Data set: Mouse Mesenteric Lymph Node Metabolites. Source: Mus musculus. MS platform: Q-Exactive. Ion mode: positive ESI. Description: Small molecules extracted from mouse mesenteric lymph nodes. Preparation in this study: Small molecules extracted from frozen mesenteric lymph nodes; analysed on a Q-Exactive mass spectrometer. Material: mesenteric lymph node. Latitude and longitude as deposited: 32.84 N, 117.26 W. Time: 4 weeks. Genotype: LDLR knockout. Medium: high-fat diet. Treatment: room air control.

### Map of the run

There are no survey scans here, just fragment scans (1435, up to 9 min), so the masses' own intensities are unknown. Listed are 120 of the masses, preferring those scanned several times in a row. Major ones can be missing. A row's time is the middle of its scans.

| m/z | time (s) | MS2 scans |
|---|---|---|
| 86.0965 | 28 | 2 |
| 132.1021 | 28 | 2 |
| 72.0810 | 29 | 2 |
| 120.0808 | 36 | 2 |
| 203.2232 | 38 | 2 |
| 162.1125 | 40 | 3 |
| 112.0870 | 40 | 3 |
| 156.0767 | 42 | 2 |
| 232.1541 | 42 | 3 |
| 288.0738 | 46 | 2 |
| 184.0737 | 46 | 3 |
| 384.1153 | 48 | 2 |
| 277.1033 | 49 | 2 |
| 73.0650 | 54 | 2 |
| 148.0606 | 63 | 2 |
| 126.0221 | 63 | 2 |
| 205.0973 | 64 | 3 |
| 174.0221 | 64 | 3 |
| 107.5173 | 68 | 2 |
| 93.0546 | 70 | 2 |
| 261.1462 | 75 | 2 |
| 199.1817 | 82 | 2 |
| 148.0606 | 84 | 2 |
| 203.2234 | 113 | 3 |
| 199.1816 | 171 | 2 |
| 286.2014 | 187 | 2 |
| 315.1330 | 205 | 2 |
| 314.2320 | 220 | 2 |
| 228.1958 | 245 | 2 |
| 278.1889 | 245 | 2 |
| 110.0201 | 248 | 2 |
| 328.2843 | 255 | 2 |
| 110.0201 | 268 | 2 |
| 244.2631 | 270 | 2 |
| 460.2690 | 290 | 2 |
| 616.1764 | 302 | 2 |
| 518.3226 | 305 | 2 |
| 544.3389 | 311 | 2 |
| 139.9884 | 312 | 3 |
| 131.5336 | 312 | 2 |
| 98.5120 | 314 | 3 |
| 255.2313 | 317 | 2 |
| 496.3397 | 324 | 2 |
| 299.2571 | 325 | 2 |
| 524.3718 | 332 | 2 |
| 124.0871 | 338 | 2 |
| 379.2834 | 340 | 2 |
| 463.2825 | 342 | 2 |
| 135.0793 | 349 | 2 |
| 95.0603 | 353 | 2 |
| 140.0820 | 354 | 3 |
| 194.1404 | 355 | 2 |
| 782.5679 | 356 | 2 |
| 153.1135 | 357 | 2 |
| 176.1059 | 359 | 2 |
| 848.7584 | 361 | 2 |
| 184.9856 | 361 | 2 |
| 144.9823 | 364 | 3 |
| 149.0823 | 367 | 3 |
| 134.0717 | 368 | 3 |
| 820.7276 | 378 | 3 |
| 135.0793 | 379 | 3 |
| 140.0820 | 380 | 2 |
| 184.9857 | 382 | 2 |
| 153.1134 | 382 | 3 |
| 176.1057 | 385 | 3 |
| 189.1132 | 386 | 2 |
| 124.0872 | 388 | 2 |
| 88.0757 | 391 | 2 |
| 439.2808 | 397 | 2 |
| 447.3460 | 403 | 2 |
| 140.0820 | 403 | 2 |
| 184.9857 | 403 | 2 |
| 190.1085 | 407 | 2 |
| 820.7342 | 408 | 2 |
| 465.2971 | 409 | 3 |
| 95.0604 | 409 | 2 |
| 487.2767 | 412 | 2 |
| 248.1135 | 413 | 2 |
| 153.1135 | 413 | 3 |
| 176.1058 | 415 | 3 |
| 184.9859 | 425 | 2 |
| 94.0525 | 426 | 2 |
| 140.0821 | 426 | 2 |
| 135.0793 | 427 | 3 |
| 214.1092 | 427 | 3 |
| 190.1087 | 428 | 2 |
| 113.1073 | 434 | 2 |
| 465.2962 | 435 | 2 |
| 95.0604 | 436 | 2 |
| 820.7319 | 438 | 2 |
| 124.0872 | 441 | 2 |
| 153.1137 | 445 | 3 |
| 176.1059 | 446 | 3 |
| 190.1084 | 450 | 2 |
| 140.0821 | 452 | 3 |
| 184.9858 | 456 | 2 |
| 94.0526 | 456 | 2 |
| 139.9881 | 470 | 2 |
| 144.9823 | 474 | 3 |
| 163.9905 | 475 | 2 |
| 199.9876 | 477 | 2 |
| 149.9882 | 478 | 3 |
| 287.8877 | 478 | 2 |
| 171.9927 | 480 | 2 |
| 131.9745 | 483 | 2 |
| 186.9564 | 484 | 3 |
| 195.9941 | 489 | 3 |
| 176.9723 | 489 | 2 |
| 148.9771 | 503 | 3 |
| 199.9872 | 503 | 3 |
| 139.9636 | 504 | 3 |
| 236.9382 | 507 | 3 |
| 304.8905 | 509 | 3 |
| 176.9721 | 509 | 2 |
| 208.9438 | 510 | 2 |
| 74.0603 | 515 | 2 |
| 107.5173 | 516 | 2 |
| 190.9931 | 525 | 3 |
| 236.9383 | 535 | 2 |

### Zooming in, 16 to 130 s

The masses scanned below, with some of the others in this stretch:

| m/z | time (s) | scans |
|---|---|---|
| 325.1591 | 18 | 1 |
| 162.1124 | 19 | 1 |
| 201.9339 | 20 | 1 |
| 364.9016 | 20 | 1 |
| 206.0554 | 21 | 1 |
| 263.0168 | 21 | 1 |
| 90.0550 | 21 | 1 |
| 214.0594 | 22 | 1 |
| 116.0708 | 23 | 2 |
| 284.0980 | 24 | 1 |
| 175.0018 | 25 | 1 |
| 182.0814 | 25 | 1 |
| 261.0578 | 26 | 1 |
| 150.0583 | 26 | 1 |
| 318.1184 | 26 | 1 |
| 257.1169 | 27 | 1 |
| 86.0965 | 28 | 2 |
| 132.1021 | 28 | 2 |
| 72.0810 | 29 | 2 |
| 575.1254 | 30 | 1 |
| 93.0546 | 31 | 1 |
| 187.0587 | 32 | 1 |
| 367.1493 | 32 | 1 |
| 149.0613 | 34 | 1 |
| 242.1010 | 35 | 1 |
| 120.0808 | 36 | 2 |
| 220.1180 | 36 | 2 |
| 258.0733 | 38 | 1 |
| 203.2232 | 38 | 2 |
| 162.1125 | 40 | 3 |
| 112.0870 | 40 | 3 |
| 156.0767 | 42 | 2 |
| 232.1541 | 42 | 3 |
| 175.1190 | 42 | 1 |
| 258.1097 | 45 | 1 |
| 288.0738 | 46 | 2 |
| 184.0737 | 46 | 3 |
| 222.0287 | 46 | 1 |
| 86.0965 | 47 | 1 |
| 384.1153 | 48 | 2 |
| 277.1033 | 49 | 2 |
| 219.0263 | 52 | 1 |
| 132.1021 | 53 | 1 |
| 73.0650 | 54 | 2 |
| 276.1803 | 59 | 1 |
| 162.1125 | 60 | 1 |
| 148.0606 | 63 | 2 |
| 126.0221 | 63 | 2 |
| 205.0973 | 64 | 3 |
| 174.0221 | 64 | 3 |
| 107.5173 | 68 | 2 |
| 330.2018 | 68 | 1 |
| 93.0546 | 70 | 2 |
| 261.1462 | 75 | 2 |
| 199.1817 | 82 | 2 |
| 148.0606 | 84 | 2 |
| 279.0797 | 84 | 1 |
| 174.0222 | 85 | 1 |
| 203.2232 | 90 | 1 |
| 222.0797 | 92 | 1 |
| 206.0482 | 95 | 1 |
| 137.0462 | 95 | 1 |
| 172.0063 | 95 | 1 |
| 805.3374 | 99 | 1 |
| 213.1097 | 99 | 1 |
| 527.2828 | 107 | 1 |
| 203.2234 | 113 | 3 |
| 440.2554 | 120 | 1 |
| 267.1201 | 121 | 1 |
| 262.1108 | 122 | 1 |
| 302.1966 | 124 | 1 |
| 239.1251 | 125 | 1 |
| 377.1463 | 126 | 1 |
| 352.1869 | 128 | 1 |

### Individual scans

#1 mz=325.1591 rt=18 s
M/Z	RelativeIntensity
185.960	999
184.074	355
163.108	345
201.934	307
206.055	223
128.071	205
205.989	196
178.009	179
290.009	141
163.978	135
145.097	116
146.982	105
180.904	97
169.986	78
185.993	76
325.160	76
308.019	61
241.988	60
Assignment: Mass differences fit C6H10O5 to 163.108, C6H12O6 to 145.097. Formula: undetermined. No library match.

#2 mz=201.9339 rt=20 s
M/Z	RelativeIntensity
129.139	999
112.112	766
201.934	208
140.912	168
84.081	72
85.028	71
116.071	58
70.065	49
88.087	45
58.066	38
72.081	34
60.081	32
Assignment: Formula: undetermined. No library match.

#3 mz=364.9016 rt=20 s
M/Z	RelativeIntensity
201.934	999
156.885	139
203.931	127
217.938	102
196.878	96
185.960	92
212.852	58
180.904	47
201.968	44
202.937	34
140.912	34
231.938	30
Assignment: Likely inorganic or metal-containing ion. (p = 0.80)

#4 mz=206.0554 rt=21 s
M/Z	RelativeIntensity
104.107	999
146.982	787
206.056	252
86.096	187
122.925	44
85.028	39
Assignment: [M+Na]+ of C5H14NO4P; best candidate, uncertain: Phosphocholine, C[N+](C)(C)CCOP(=O)([O-])O. (p = 0.60).
Peak assignments:
86.096 C5H12N+
104.107 C5H14NO+
146.982 C2H5NaO4P+ (loss of C3H9N)
206.056 C5H14NNaO4P+ (precursor)
Ranked candidates for C5H14NO4P [M+Na]+:
Phosphocholine, C[N+](C)(C)CCOP(=O)([O-])O, p=0.60
something else, p=0.40

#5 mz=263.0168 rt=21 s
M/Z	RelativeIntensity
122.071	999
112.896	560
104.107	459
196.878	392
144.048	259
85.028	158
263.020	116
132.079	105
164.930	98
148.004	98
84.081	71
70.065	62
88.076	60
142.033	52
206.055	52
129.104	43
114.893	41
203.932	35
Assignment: By mass alone: 85.028 C4H5O2+. Formula: undetermined. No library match.

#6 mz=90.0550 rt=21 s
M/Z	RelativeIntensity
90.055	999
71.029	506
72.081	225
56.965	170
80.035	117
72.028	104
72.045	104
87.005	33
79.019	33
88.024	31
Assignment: Likely formula C3H7NO2 ([M+H]+, ion C3H8NO2+). Some main peaks are unassigned, so the spectrum may be mixed.

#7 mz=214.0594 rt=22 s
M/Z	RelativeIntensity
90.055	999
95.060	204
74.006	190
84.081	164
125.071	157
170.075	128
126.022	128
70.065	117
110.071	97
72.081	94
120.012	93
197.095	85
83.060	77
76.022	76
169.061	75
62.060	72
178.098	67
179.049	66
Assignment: Tentative composition C6H13KN3O3+. This spectrum alone may not be enough to confirm it. (p = 0.57).
Peak assignments:
62.060 C2H8NO+
70.065 C4H8N+
72.081 C4H10N+
83.060 C4H7N2+
84.081 C5H10N+
90.055 C3H8NO2+
95.060 C5H7N2+
110.071 C5H8N3+
125.071 C6H9N2O+
Ranked candidates for C6H13N3O3 [M+K]+:
Citrulline, NC(=O)NCCCC(N)C(=O)O, p=0.46
something else, p=0.54

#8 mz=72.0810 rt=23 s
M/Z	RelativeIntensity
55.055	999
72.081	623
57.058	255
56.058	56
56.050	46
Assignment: Ion formula C4H10N+; adduct and structure open. (p = 1.00).
Peak assignments:
55.055 C4H7+ (loss of NH3)
56.050 C3H6N+ (loss of CH4)
72.081 C4H10N+ (precursor)

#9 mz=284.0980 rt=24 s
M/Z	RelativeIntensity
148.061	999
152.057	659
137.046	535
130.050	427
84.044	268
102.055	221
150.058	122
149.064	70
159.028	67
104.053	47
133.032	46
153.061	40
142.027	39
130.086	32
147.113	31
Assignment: Mass differences fit C5H8O4 to 152.057. By mass alone: 130.050 C5H8NO3+, 102.055 C4H8NO2+, 84.044 C4H6NO+. Formula: undetermined. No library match.

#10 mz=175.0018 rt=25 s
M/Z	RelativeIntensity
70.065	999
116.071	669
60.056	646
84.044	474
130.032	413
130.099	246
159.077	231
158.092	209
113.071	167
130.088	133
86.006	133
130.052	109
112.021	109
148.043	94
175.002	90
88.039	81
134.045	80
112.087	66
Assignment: Formula: undetermined. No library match.

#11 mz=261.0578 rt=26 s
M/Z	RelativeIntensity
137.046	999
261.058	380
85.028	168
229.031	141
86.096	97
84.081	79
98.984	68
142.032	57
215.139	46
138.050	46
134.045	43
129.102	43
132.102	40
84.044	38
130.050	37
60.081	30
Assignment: Mass differences fit CH4O to 229.031. By mass alone: 85.028 C4H5O2+. Formula: undetermined. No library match.

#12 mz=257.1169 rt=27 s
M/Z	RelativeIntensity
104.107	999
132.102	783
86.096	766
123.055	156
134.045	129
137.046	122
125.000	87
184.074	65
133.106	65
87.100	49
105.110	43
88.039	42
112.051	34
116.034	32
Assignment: By mass alone: 104.107 C5H14NO+, 86.096 C5H12N+. Tentative formulas, best first: C8H21N2O5S+, score 0.17. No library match.

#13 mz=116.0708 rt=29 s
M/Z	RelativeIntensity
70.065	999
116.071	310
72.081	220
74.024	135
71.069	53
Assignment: [M+H]+ of C5H9NO2, probably Proline, O=C(O)C1CCCN1. (p = 0.78).
Peak assignments:
70.065 C4H8N+ pyrrolinium (proline/pyrrolidine immonium)
72.081 C4H10N+ (loss of CO2)
74.024 C2H4NO2+ (loss of C3H6)
116.071 C5H10NO2+ (precursor)
Ranked candidates for C5H9NO2 [M+H]+:
Proline, O=C(O)C1CCCN1, p=0.78
something else, p=0.22

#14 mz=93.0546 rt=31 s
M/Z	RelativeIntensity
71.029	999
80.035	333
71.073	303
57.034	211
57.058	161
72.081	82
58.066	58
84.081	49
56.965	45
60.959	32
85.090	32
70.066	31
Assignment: Ion formula C3H9O3+; adduct and structure open. Some main peaks are unassigned, so the spectrum may be mixed.

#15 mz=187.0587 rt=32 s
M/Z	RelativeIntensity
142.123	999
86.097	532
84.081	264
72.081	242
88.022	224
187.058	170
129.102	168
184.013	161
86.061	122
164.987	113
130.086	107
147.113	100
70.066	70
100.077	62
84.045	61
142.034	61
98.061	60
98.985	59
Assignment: By mass alone: 84.045 C4H6NO+. Formula: undetermined. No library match.

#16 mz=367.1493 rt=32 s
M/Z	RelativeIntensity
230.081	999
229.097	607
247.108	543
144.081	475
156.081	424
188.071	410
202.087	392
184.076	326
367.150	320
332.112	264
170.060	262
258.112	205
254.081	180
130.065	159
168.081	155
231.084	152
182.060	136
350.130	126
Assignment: Mass differences fit H2O + NH3 to 332.112. By mass alone: 156.081 C11H10N+, 144.081 C10H10N+, 130.065 C9H8N+. Tentative formulas, best first: C17H23N2O7+, score 0.30. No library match.

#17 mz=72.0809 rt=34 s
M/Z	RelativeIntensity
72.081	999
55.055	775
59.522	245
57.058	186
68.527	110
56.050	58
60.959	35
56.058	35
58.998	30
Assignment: Tentative composition C4H10N+. May be an in-source fragment. (p = 0.87).
Peak assignments:
55.055 C4H7+ (loss of NH3)
56.050 C3H6N+ (loss of CH4)
72.081 C4H10N+ (precursor)

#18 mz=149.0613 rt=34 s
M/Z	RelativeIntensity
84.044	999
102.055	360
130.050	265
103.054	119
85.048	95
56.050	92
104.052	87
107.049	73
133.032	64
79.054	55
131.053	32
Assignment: By mass alone: 79.054 C6H7+, 56.050 C3H6N+. Formula: undetermined. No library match.

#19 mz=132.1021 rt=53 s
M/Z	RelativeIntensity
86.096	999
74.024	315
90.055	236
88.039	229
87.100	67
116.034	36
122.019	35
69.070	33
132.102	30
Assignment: Tentatively Leucine, CC(C)CC(N)C(=O)O or a related isomer (C6H13NO2, [M+H]+). (p = 0.56). Class: Carboxylic acids and derivatives.
Peak assignments:
74.024 C2H4NO2+ (loss of C4H10)
86.096 C5H12N+ (loss of CH2O2)
88.039 C3H6NO2+ (loss of C3H8)
90.055 C3H8NO2+ (loss of C3H6)
132.102 C6H14NO2+ (precursor)

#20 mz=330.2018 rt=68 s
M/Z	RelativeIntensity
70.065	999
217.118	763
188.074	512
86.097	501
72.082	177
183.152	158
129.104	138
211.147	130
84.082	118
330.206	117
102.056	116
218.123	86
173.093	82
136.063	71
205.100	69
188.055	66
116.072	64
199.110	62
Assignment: Tentatively Ile-Pro-Thr, CCC(C)C(N)C(=O)N1CCCC1C(=O)NC(C(=O)O)C(C)O or a related isomer (C15H27N3O5, [M+H]+). (p = 0.57). Class: Carboxylic acids and derivatives.
Peak assignments:
70.065 C4H8N+
72.082 C4H10N+
84.082 C5H10N+
86.097 C5H12N+
102.056 C4H8NO2+
116.072 C5H10NO2+
173.093 C7H13N2O3+
188.055 C7H10NO5+
217.118 C9H17N2O4+
330.206 C15H28N3O5+ (precursor)

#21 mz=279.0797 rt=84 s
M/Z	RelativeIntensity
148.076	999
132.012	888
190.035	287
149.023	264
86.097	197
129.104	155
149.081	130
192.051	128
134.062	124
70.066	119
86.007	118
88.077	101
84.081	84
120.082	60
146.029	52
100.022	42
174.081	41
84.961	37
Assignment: [M+H]+ of C13H14N2O3S; best candidate, uncertain: O=C(O)C1CSC(Cc2c[nH]c3ccc(O)cc23)N1. (p = 0.64).
Peak assignments:
70.066 C4H8N+
84.081 C5H10N+
86.007 C3H4NS+
88.077 C4H10NO+
100.022 C4H6NS+
120.082 C8H10N+
132.012 C4H6NO2S+
148.076 C9H10NO+
149.023 C8H5O3+
Ranked candidates for C13H14N2O3S [M+H]+:
O=C(O)C1CSC(Cc2c[nH]c3ccc(O)cc23)N1, p=0.64
something else, p=0.36

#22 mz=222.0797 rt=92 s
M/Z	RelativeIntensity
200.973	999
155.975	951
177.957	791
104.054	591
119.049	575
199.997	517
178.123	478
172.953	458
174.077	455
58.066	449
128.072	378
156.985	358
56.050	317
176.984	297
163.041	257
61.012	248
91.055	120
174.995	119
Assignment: Likely formula C8H15NO4S ([M+H]+, ion C8H16NO4S+). Some main peaks are unassigned, so the spectrum may be mixed.

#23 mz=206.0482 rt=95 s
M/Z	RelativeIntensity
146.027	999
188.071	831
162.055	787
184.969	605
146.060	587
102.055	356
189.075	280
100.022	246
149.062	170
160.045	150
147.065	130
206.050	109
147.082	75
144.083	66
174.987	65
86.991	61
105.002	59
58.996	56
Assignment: Likely formula C7H11NO4S ([M+H]+, ion C7H12NO4S+).

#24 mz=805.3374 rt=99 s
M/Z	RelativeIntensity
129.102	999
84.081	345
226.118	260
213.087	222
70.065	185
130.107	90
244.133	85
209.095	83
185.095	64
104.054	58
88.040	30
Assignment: Tentative composition C32H53N8O14S+. (p = 0.73).
Peak assignments:
70.065 C4H8N+
84.081 C5H10N+
104.054 C4H10NS+
129.102 C6H13N2O+
226.118 C10H16N3O3+

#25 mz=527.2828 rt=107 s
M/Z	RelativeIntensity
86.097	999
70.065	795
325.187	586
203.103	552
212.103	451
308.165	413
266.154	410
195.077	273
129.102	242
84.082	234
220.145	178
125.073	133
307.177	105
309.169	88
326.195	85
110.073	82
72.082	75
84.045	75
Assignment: Tentative composition C23H39N6O8+. (p = 0.78).
Peak assignments:
70.065 C4H8N+
72.082 C4H10N+
84.045 C4H6NO+
84.082 C5H10N+
86.097 C5H12N+
129.102 C6H13N2O+
195.077 C9H11N2O3+
212.103 C9H14N3O3+
220.145 C12H18N3O+
266.154 C18H20NO+
308.165 C20H22NO2+
326.195 C17H28NO5+

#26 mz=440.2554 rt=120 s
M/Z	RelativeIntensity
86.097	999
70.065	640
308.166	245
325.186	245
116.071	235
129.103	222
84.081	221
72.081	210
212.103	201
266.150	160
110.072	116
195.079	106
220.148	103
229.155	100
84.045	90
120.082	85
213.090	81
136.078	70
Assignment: By mass alone: 116.071 C5H10NO2+, 86.097 C5H12N+, 84.081 C5H10N+, 84.045 C4H6NO+, 72.081 C4H10N+, 70.065 C4H8N+. Formula: undetermined. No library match.

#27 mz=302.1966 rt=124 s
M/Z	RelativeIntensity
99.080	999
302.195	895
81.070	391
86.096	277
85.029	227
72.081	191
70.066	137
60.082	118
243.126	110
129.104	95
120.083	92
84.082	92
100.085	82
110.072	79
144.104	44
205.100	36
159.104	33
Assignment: Likely formula C15H27NO5 ([M+H]+, ion C15H28NO5+). (p = 0.75).
Peak assignments:
60.082 C3H10N+
70.066 C4H8N+
72.081 C4H10N+
81.070 C6H9+
84.082 C5H10N+
85.029 C4H5O2+
86.096 C5H12N+
99.080 C6H11O+
302.195 C15H28NO5+ (precursor)
Ranked candidates for C15H27NO5 [M+H]+:
CC1CCCC(CC(=O)OC(CC(=O)[O-])C[N+](C)(C)C)O1 (in silico), p=0.12
something else, p=0.88

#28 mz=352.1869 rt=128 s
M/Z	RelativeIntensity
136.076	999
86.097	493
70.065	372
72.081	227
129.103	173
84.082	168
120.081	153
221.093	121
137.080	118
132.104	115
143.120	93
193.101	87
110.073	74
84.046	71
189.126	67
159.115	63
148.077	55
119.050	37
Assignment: Tentatively Tyr-Gly-Leu, CC(C)CC(NC(=O)CNC(=O)C(N)Cc1ccc(O)cc1)C(=O)O or a related isomer (C17H25N3O5, [M+H]+). (p = 0.52).
Peak assignments:
70.065 C4H8N+
72.081 C4H10N+
84.046 C4H6NO+
84.082 C5H10N+
86.097 C5H12N+
120.081 C8H10N+
129.103 C6H13N2O+
136.076 C8H10NO+
193.101 C15H13+
221.093 C11H13N2O3+
Ranked candidates for C17H25N3O5 [M+H]+:
Tyr-Gly-Leu, CC(C)CC(NC(=O)CNC(=O)C(N)Cc1ccc(O)cc1)C(=O)O, p=0.24
Tyr-Gly-Ile, CCC(C)C(NC(=O)CNC(=O)C(N)Cc1ccc(O)cc1)C(=O)O, p=0.07
something else, p=0.69

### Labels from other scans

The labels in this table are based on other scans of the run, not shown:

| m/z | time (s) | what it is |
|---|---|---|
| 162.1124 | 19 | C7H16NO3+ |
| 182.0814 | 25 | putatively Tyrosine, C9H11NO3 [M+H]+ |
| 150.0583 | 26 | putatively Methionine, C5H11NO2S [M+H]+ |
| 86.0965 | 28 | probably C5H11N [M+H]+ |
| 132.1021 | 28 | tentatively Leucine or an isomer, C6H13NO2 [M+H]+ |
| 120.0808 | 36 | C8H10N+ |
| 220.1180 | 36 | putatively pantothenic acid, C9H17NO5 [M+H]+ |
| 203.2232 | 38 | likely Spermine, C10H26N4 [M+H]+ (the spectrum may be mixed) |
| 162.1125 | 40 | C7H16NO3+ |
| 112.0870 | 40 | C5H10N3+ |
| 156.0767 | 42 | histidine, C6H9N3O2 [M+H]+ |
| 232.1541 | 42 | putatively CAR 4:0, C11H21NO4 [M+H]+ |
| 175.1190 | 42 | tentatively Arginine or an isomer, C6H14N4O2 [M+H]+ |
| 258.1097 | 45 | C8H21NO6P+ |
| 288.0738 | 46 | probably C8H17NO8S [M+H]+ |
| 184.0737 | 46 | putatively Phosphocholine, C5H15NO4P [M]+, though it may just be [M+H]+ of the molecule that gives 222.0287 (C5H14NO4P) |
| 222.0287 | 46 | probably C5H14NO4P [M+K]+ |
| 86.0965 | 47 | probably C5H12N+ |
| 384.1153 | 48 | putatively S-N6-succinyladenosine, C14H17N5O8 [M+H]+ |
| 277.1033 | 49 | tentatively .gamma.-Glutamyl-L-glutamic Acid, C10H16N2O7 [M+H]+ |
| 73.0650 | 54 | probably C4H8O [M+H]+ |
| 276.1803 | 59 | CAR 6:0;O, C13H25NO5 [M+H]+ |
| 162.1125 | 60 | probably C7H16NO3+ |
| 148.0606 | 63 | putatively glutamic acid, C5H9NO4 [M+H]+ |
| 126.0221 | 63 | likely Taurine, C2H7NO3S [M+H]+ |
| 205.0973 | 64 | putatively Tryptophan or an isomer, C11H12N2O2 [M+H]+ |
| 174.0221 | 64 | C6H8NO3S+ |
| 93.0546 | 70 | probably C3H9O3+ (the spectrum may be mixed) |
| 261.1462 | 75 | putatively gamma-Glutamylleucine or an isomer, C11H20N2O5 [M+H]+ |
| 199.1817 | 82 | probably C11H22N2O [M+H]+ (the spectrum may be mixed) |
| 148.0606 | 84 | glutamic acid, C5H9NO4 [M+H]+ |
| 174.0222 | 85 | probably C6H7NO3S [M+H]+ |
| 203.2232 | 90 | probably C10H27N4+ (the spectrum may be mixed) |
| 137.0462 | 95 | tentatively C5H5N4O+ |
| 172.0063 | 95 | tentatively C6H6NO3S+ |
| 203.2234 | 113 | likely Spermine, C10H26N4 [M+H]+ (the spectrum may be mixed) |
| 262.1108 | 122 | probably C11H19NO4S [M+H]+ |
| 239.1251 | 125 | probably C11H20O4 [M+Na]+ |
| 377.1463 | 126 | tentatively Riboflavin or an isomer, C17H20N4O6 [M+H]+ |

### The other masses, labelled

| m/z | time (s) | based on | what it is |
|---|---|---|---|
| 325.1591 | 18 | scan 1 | unlabelled |
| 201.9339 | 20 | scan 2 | unlabelled |
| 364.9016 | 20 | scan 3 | probably an inorganic or metal-containing ion |
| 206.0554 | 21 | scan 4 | tentatively Phosphocholine, C5H14NO4P [M+Na]+ |
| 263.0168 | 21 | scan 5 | unlabelled |
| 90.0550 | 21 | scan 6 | probably C3H7NO2 [M+H]+ (the spectrum may be mixed) |
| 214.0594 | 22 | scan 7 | tentatively C6H13KN3O3+ |
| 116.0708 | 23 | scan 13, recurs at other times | likely Proline, C5H9NO2 [M+H]+ (perhaps background, or a peak's tail) |
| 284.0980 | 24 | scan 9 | unlabelled |
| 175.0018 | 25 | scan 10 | unlabelled |
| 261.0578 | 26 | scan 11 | unlabelled |
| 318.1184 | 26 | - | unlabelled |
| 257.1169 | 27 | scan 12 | unlabelled |
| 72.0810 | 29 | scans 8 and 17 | C4H10N+ |
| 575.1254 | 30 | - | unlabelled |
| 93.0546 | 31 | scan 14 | probably C3H9O3+ (the spectrum may be mixed) |
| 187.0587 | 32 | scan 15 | unlabelled |
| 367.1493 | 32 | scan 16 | unlabelled |
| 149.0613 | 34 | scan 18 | unlabelled |
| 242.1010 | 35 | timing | probably [M+Na]+ of the molecule that gives 220.1180 (putatively pantothenic acid) |
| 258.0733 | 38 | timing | probably [M+K]+ of the molecule that gives 220.1180 (putatively pantothenic acid) |
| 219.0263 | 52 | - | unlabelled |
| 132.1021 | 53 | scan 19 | tentatively Leucine or an isomer, C6H13NO2 [M+H]+ |
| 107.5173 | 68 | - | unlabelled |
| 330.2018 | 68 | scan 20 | tentatively Ile-Pro-Thr or an isomer, C15H27N3O5 [M+H]+ |
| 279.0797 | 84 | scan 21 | tentatively O=C(O)C1CSC(Cc2c[nH]c3ccc(O)cc23)N1, C13H14N2O3S [M+H]+ |
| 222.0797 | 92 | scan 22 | probably C8H15NO4S [M+H]+ (the spectrum may be mixed) |
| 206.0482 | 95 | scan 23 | probably C7H11NO4S [M+H]+ |
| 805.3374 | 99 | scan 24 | tentatively C32H53N8O14S+ |
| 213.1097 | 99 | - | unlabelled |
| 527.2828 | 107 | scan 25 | tentatively C23H39N6O8+ |
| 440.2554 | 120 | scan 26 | unlabelled |
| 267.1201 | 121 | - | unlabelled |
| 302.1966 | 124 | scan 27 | probably C15H27NO5 [M+H]+ |
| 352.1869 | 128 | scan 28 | tentatively Tyr-Gly-Leu or an isomer, C17H25N3O5 [M+H]+ |

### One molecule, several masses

- At 36 s, 3 masses probably come from one molecule, putatively pantothenic acid (C9H17NO5): 220.1180 [M+H]+, 242.1010 [M+Na]+ and 258.0733 [M+K]+.